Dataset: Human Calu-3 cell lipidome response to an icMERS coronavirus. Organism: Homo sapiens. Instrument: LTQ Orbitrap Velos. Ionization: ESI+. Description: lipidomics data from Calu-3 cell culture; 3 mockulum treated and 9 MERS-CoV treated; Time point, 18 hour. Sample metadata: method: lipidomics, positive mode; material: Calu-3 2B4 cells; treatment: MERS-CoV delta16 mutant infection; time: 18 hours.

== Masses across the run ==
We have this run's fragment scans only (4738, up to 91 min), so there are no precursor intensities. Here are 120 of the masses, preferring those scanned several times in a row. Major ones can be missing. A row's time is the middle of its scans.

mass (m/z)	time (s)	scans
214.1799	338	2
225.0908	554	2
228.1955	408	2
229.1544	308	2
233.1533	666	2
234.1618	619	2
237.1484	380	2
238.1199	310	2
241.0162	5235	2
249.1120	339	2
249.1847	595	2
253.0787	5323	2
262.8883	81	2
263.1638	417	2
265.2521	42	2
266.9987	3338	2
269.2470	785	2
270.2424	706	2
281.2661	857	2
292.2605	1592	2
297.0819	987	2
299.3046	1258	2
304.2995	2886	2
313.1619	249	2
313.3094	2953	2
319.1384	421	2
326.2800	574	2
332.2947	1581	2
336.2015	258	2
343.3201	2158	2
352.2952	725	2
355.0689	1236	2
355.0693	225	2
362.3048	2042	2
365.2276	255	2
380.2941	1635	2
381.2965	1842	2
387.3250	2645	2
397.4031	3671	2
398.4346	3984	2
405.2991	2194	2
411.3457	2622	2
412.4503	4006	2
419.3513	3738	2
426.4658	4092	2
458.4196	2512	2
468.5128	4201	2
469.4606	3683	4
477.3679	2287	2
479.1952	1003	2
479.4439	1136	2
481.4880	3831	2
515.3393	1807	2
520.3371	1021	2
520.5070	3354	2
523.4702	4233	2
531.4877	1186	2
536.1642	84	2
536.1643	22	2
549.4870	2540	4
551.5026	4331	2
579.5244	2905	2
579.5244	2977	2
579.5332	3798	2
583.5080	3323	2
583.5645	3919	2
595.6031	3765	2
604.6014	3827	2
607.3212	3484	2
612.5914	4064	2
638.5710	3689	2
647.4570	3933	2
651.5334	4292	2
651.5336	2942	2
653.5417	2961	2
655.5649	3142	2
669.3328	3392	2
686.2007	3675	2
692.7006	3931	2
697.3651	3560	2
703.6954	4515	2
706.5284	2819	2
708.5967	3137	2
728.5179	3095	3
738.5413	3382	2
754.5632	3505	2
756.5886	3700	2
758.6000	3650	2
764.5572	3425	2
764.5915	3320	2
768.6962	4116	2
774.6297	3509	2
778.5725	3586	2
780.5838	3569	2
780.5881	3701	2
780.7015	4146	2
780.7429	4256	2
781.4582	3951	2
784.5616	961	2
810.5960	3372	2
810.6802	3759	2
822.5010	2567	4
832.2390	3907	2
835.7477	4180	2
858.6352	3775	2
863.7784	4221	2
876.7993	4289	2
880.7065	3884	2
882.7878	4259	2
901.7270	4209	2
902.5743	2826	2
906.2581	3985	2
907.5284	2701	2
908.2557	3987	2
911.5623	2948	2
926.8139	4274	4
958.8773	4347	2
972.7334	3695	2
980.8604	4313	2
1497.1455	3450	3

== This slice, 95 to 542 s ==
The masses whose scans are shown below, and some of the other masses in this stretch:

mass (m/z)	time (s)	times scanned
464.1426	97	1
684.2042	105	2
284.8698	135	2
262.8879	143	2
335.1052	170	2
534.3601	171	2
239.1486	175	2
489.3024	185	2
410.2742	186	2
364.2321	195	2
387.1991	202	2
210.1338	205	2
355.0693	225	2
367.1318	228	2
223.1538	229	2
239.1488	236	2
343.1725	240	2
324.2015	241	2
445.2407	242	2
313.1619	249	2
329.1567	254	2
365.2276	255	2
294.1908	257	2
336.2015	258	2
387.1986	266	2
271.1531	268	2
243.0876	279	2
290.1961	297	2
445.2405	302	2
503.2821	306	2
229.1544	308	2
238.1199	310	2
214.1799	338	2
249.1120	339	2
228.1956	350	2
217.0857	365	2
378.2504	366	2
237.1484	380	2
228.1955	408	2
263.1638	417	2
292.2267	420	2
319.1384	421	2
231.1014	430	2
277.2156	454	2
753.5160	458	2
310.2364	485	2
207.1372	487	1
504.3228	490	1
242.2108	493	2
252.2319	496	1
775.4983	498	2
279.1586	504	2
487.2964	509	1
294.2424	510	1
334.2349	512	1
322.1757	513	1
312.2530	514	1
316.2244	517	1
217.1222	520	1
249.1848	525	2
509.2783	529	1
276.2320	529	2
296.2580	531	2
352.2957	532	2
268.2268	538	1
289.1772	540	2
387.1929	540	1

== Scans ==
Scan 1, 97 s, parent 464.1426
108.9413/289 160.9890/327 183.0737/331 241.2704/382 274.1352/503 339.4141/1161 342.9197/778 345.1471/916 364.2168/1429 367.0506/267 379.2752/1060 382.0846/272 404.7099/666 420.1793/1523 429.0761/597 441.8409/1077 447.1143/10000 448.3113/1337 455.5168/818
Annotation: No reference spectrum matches. No formula scored well.

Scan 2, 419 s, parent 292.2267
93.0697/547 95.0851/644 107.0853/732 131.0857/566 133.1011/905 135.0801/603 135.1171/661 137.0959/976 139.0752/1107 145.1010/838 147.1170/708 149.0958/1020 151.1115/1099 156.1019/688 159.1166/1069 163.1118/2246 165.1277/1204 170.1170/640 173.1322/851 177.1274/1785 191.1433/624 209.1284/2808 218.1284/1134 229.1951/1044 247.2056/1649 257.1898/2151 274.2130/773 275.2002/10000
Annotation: Ion formula C18H30NO2+; adduct and structure open.
Peak formulas, by exact mass: 275.2002: C18H27O2+; 257.1898: C18H25O+; 247.2056: C17H27O+; 229.1951: C17H25+; 191.1433: C13H19O+; 177.1274: C12H17O+; 173.1322: C13H17+; 170.1170: C9H16NO2+; 165.1277: C11H17O+; 163.1118: C11H15O+; 159.1166: C12H15+; 156.1019: C8H14NO2+; 151.1115: C10H15O+; 149.0958: C10H13O+; 147.1170: C11H15+; 145.1010: C11H13+; 139.0752: C8H11O2+; 137.0959: C9H13O+; 135.1171: C10H15+; 135.0801: C9H11O+; 133.1011: C10H13+; 131.0857: C10H11+; 107.0853: C8H11+; 95.0851: C7H11+; 93.0697: C7H9+

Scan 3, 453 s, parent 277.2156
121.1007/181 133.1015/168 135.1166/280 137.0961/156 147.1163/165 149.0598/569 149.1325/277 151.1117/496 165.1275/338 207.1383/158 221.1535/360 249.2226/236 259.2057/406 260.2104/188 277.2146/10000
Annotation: Ion formula C18H29O2+; adduct and structure open.
Peak formulas, by exact mass: 277.2146: C18H29O2+ precursor; 259.2057: C18H27O+; 221.1535: C14H21O2+; 207.1383: C13H19O2+; 165.1275: C11H17O+; 151.1117: C10H15O+; 149.1325: C11H17+; 149.0598: C9H9O2+; 147.1163: C11H15+; 137.0961: C9H13O+; 135.1166: C10H15+; 133.1015: C10H13+; 121.1007: C9H13+

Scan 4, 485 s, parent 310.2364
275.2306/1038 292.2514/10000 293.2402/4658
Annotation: Ion formula C18H32NO3+; adduct and structure open. This scan alone may not settle the call. Some main peaks are unassigned, so the spectrum may be mixed.

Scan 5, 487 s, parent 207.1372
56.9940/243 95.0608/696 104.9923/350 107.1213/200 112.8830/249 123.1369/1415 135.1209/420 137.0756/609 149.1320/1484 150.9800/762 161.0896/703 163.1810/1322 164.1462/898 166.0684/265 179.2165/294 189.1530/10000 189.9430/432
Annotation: Ion formula C13H19O2+; adduct and structure open. This scan alone may not settle the call. Some main peaks are unassigned, so the spectrum may be mixed.

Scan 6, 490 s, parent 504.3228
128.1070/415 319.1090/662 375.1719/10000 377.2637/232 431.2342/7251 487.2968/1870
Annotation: Tentative composition C29H47NO4P+.
Structure candidates for C29H43O4P [M+NH4]+, most likely first: CC(C)(C)c1cc2c(c(C(C)(C)C)c1)OP(=O)(O)Oc1c(cc(C(C)(C)C)cc1C(C)(C)C)C2 47%; none of these 53%
Peak formulas, by exact mass: 487.2968: C29H44O4P+; 431.2342: C25H36O4P+; 375.1719: C21H28O4P+; 319.1090: C17H20O4P+

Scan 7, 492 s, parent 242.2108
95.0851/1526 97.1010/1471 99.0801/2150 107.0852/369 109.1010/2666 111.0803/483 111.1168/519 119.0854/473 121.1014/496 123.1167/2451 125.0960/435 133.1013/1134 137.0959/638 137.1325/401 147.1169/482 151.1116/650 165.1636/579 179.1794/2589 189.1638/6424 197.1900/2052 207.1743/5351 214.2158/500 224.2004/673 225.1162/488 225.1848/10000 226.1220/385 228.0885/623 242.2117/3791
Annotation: Ion formula C14H28NO2+; adduct and structure open.
Peak formulas, by exact mass: 242.2117: C14H28NO2+ precursor; 225.1848: C14H25O2+; 224.2004: C14H26NO+; 214.2158: C13H28NO+; 207.1743: C14H23O+; 197.1900: C13H25O+; 189.1638: C14H21+; 179.1794: C13H23+; 165.1636: C12H21+; 147.1169: C11H15+; 137.1325: C10H17+; 133.1013: C10H13+; 125.0960: C8H13O+; 123.1167: C9H15+; 121.1014: C9H13+; 119.0854: C9H11+; 111.1168: C8H15+; 111.0803: C7H11O+; 109.1010: C8H13+; 99.0801: C6H11O+; 97.1010: C7H13+; 95.0851: C7H11+

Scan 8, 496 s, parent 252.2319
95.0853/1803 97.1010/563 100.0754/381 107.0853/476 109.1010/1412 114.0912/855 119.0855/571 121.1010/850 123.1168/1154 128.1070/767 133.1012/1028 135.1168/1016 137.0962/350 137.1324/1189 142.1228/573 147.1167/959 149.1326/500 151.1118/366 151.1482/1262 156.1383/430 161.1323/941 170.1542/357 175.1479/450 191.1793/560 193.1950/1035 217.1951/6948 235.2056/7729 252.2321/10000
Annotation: Ion C16H30NO+, likely [M+H]+ of C16H29NO; structure open.
Peak formulas, by exact mass: 252.2321: C16H30NO+ precursor; 235.2056: C16H27O+; 217.1951: C16H25+; 193.1950: C14H25+; 191.1793: C14H23+; 175.1479: C13H19+; 170.1542: C10H20NO+; 156.1383: C9H18NO+; 151.1482: C11H19+; 151.1118: C10H15O+; 149.1326: C11H17+; 142.1228: C8H16NO+; 137.1324: C10H17+; 137.0962: C9H13O+; 135.1168: C10H15+; 133.1012: C10H13+; 128.1070: C7H14NO+; 123.1168: C9H15+; 121.1010: C9H13+; 119.0855: C9H11+; 114.0912: C6H12NO+; 109.1010: C8H13+; 107.0853: C8H11+; 100.0754: C5H10NO+; 97.1010: C7H13+; 95.0853: C7H11+

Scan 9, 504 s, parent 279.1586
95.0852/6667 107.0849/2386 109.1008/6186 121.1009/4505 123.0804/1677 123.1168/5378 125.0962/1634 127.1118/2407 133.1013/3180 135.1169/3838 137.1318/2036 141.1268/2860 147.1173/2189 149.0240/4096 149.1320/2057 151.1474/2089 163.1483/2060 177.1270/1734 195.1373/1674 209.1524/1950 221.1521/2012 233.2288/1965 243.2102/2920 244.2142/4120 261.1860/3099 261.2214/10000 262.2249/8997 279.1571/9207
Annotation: Ion formula C16H23O4+; adduct and structure open.
Peak formulas, by exact mass: 279.1571: C16H23O4+ precursor; 195.1373: C12H19O2+; 177.1270: C12H17O+; 163.1483: C12H19+; 151.1474: C11H19+; 149.1320: C11H17+; 149.0240: C8H5O3+; 147.1173: C11H15+; 141.1268: C9H17O+; 137.1318: C10H17+; 135.1169: C10H15+; 133.1013: C10H13+; 127.1118: C8H15O+; 125.0962: C8H13O+; 123.1168: C9H15+; 123.0804: C8H11O+; 121.1009: C9H13+; 109.1008: C8H13+; 107.0849: C8H11+; 95.0852: C7H11+

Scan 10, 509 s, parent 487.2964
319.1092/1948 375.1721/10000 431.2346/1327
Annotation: Tentatively CC(C)(C)c1cc2c(c(C(C)(C)C)c1)OP(=O)(O)Oc1c(cc(C(C)(C)C)cc1C(C)(C)C)C2 (C29H43O4P, [M+H]+).
Structure candidates for C29H43O4P [M+H]+, most likely first: CC(C)(C)c1cc2c(c(C(C)(C)C)c1)OP(=O)(O)Oc1c(cc(C(C)(C)C)cc1C(C)(C)C)C2 54%; CC(C)(C)c1ccc2c(C(C)(C)C)c1Cc1c(C(C)(C)C)ccc(c1C(C)(C)C)OP(=O)(O)O2 4%; COP1(=O)Oc2c(cc(C(C)(C)C)cc2C(C)(C)C)-c2cc(C(C)(C)C)cc(C(C)(C)C)c2O1 4%; CC(C)(C)c1cc2c(c(C(C)(C)C)c1)Cc1c(cc(C(C)(C)C)cc1C(C)(C)C)OP(=O)(O)O2 4%; none of these 34%
Peak formulas, by exact mass: 431.2346: C25H36O4P+; 375.1721: C21H28O4P+; 319.1092: C17H20O4P+

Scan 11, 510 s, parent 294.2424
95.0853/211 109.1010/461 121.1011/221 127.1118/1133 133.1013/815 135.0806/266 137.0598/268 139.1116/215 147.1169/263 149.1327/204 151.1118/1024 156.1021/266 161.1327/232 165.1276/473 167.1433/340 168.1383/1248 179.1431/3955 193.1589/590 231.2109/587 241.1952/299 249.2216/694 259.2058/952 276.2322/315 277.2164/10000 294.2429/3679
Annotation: Ion formula C18H32NO2+; adduct and structure open.
Peak formulas, by exact mass: 294.2429: C18H32NO2+ precursor; 277.2164: C18H29O2+; 259.2058: C18H27O+; 249.2216: C17H29O+; 231.2109: C17H27+; 193.1589: C13H21O+; 179.1431: C12H19O+; 168.1383: C10H18NO+; 165.1276: C11H17O+; 151.1118: C10H15O+; 133.1013: C10H13+; 127.1118: C8H15O+; 109.1010: C8H13+

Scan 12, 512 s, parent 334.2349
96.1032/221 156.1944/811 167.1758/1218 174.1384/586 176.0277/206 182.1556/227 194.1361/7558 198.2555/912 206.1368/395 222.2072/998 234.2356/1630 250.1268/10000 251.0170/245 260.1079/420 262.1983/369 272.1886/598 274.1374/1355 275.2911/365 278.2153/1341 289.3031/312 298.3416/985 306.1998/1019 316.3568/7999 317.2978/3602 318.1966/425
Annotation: Ion formula C18H33NNaO3+; adduct and structure open. This ion alone may not settle the call. Some main peaks are unassigned, so the spectrum may be mixed.

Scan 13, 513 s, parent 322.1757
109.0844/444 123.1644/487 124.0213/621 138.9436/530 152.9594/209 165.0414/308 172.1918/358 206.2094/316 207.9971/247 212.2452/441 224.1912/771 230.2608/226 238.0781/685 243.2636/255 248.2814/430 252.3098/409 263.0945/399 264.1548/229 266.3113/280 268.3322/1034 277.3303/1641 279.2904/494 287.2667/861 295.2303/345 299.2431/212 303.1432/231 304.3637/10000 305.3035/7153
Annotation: Tentative composition C16H24N3O4+. This scan alone may not settle the call. Some main peaks are unassigned, so the spectrum may be mixed.

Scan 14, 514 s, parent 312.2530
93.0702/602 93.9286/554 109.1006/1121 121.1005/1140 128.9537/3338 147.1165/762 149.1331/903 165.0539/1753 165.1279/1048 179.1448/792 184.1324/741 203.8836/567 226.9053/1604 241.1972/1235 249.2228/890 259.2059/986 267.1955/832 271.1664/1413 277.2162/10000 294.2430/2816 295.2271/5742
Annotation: Ion formula C18H34NO3+; adduct and structure open.
Peak formulas, by exact mass: 295.2271: C18H31O3+; 294.2430: C18H32NO2+; 277.2162: C18H29O2+; 267.1955: C16H27O3+; 259.2059: C18H27O+; 184.1324: C10H18NO2+; 165.1279: C11H17O+; 149.1331: C11H17+; 147.1165: C11H15+; 121.1005: C9H13+; 109.1006: C8H13+; 93.0702: C7H9+

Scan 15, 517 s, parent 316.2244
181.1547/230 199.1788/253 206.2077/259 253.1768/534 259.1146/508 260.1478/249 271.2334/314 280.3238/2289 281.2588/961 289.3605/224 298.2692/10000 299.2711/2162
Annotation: Ion formula C18H31NNaO2+; adduct and structure open. This ion alone may not settle the call. Some main peaks are unassigned, so the spectrum may be mixed.

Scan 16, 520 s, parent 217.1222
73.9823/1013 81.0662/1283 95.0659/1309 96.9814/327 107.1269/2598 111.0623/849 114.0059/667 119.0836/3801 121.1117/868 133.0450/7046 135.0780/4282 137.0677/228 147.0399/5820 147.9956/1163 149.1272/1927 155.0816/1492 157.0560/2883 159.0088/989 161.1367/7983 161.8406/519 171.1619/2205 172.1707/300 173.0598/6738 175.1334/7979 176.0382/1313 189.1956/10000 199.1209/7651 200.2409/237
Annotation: Ion formula C14H17O2+; adduct and structure open. This scan alone may not settle the call. Some main peaks are unassigned, so the spectrum may be mixed.

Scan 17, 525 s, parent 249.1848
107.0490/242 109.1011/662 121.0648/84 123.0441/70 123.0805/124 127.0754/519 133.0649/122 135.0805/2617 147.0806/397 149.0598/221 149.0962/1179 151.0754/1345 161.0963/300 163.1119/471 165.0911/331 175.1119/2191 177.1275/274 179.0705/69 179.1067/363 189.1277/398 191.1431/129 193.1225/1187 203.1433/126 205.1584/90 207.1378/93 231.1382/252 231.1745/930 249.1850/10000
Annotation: Ion formula C16H25O2+; adduct and structure open.
Peak formulas, by exact mass: 249.1850: C16H25O2+ precursor; 231.1745: C16H23O+; 203.1433: C14H19O+; 193.1225: C12H17O2+; 191.1431: C13H19O+; 189.1277: C13H17O+; 179.1067: C11H15O2+; 177.1275: C12H17O+; 175.1119: C12H15O+; 165.0911: C10H13O2+; 163.1119: C11H15O+; 161.0963: C11H13O+; 151.0754: C9H11O2+; 149.0962: C10H13O+; 149.0598: C9H9O2+; 147.0806: C10H11O+; 135.0805: C9H11O+; 133.0649: C9H9O+; 127.0754: C7H11O2+; 123.0805: C8H11O+; 109.1011: C8H13+; 107.0490: C7H7O+

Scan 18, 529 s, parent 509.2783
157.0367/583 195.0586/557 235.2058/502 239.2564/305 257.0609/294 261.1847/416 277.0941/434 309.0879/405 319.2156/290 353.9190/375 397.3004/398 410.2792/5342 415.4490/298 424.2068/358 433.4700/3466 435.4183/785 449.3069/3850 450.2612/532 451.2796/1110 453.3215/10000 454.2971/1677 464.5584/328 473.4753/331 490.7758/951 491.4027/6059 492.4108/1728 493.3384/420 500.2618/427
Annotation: Tentative composition C29H43NaO4P+. This ion alone may not settle the call.

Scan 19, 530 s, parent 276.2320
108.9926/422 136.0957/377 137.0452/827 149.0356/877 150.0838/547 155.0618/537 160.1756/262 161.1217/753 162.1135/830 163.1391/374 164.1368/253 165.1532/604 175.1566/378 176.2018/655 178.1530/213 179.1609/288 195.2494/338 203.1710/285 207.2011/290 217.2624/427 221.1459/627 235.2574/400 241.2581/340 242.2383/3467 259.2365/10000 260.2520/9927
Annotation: Ion formula C18H30NO+; adduct and structure open. This scan alone may not settle the call. Some main peaks are unassigned, so the spectrum may be mixed.

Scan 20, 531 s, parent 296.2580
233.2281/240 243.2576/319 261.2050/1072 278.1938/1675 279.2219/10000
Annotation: Tentative composition C18H34NO2+.

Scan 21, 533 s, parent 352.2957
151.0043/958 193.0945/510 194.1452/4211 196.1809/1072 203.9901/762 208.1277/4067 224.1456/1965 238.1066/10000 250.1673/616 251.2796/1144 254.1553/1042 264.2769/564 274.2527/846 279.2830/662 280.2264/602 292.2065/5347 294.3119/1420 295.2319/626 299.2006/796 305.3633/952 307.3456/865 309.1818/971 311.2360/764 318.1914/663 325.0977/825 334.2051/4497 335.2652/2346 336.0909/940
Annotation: Tentative composition C20H38N3O2+. This scan alone may not settle the call. Some main peaks are unassigned, so the spectrum may be mixed.

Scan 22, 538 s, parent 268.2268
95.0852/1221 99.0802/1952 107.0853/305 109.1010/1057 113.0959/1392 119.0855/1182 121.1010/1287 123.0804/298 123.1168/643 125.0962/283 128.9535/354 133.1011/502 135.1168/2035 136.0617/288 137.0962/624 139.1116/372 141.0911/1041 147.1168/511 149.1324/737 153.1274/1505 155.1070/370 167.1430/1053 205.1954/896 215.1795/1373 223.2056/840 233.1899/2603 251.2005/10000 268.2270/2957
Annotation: Ion formula C16H30NO2+; adduct and structure open.
Peak formulas, by exact mass: 268.2270: C16H30NO2+ precursor; 251.2005: C16H27O2+; 233.1899: C16H25O+; 223.2056: C15H27O+; 215.1795: C16H23+; 205.1954: C15H25+; 167.1430: C11H19O+; 153.1274: C10H17O+; 149.1324: C11H17+; 147.1168: C11H15+; 141.0911: C8H13O2+; 137.0962: C9H13O+; 135.1168: C10H15+; 133.1011: C10H13+; 123.1168: C9H15+; 121.1010: C9H13+; 119.0855: C9H11+; 113.0959: C7H13O+; 109.1010: C8H13+; 99.0802: C6H11O+; 95.0852: C7H11+

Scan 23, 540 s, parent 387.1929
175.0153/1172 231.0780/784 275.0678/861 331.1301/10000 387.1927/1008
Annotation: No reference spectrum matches. Formula candidates: C19H32O6P+, score 0.34. Precursor loses C4H8 to 331.1301.

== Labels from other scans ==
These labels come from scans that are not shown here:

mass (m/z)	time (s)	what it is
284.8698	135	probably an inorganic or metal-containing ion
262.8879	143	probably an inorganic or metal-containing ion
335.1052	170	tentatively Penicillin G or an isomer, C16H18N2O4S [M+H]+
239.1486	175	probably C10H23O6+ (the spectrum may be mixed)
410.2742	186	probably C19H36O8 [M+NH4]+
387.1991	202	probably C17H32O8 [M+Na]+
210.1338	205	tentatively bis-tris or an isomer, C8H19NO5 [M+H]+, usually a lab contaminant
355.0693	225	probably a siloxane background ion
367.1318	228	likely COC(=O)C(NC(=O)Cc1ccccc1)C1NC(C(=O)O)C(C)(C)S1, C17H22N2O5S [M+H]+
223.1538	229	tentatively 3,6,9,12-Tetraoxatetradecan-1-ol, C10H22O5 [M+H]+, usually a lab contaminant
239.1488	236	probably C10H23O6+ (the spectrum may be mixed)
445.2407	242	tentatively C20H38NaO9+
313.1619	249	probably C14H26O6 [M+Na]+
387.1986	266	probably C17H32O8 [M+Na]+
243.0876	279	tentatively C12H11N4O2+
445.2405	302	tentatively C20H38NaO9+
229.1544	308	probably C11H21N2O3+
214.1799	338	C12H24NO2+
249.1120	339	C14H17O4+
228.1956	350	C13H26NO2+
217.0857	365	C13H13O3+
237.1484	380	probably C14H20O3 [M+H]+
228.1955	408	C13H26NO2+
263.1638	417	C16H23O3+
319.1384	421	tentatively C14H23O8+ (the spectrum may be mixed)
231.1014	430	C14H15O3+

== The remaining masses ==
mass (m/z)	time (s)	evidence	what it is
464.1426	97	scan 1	not assigned
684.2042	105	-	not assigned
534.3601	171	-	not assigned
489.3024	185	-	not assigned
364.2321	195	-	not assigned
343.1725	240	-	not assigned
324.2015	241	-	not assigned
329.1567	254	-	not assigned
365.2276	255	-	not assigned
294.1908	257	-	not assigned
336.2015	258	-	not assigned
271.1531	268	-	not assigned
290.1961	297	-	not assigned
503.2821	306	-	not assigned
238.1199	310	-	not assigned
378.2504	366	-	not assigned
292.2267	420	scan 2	C18H30NO2+
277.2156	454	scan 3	C18H29O2+
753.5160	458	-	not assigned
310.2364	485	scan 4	probably C18H32NO3+ (the spectrum may be mixed)
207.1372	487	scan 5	probably C13H19O2+ (the spectrum may be mixed)
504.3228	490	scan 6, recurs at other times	tentatively C29H47NO4P+ (perhaps background, or a peak's tail)
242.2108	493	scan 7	C14H28NO2+
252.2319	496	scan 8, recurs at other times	probably C16H29NO [M+H]+ (perhaps background, or a peak's tail)
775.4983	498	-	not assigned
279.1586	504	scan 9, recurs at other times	C16H23O4+ (perhaps background, or a peak's tail)
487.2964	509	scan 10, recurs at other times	tentatively CC(C)(C)c1cc2c(c(C(C)(C)C)c1)OP(=O)(O)Oc1c(cc(C(C)(C)C)cc1C(C)(C)C)C2, C29H43O4P [M+H]+, usually a lab contaminant (perhaps background, or a peak's tail)
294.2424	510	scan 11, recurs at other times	C18H32NO2+ (perhaps background, or a peak's tail)
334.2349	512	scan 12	probably C18H33NNaO3+ (the spectrum may be mixed)
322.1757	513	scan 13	tentatively C16H24N3O4+ (the spectrum may be mixed)
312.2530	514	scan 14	C18H34NO3+
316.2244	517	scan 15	probably C18H31NNaO2+ (the spectrum may be mixed)
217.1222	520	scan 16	probably C14H17O2+ (the spectrum may be mixed)
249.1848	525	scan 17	C16H25O2+
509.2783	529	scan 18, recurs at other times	tentatively C29H43NaO4P+ (perhaps background, or a peak's tail)
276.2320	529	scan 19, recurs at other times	probably C18H30NO+ (the spectrum may be mixed) (perhaps background, or a peak's tail)
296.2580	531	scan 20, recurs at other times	tentatively C18H34NO2+ (perhaps background, or a peak's tail)
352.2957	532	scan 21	tentatively C20H38N3O2+ (the spectrum may be mixed)
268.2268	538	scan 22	C16H30NO2+
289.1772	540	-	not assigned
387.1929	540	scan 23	not assigned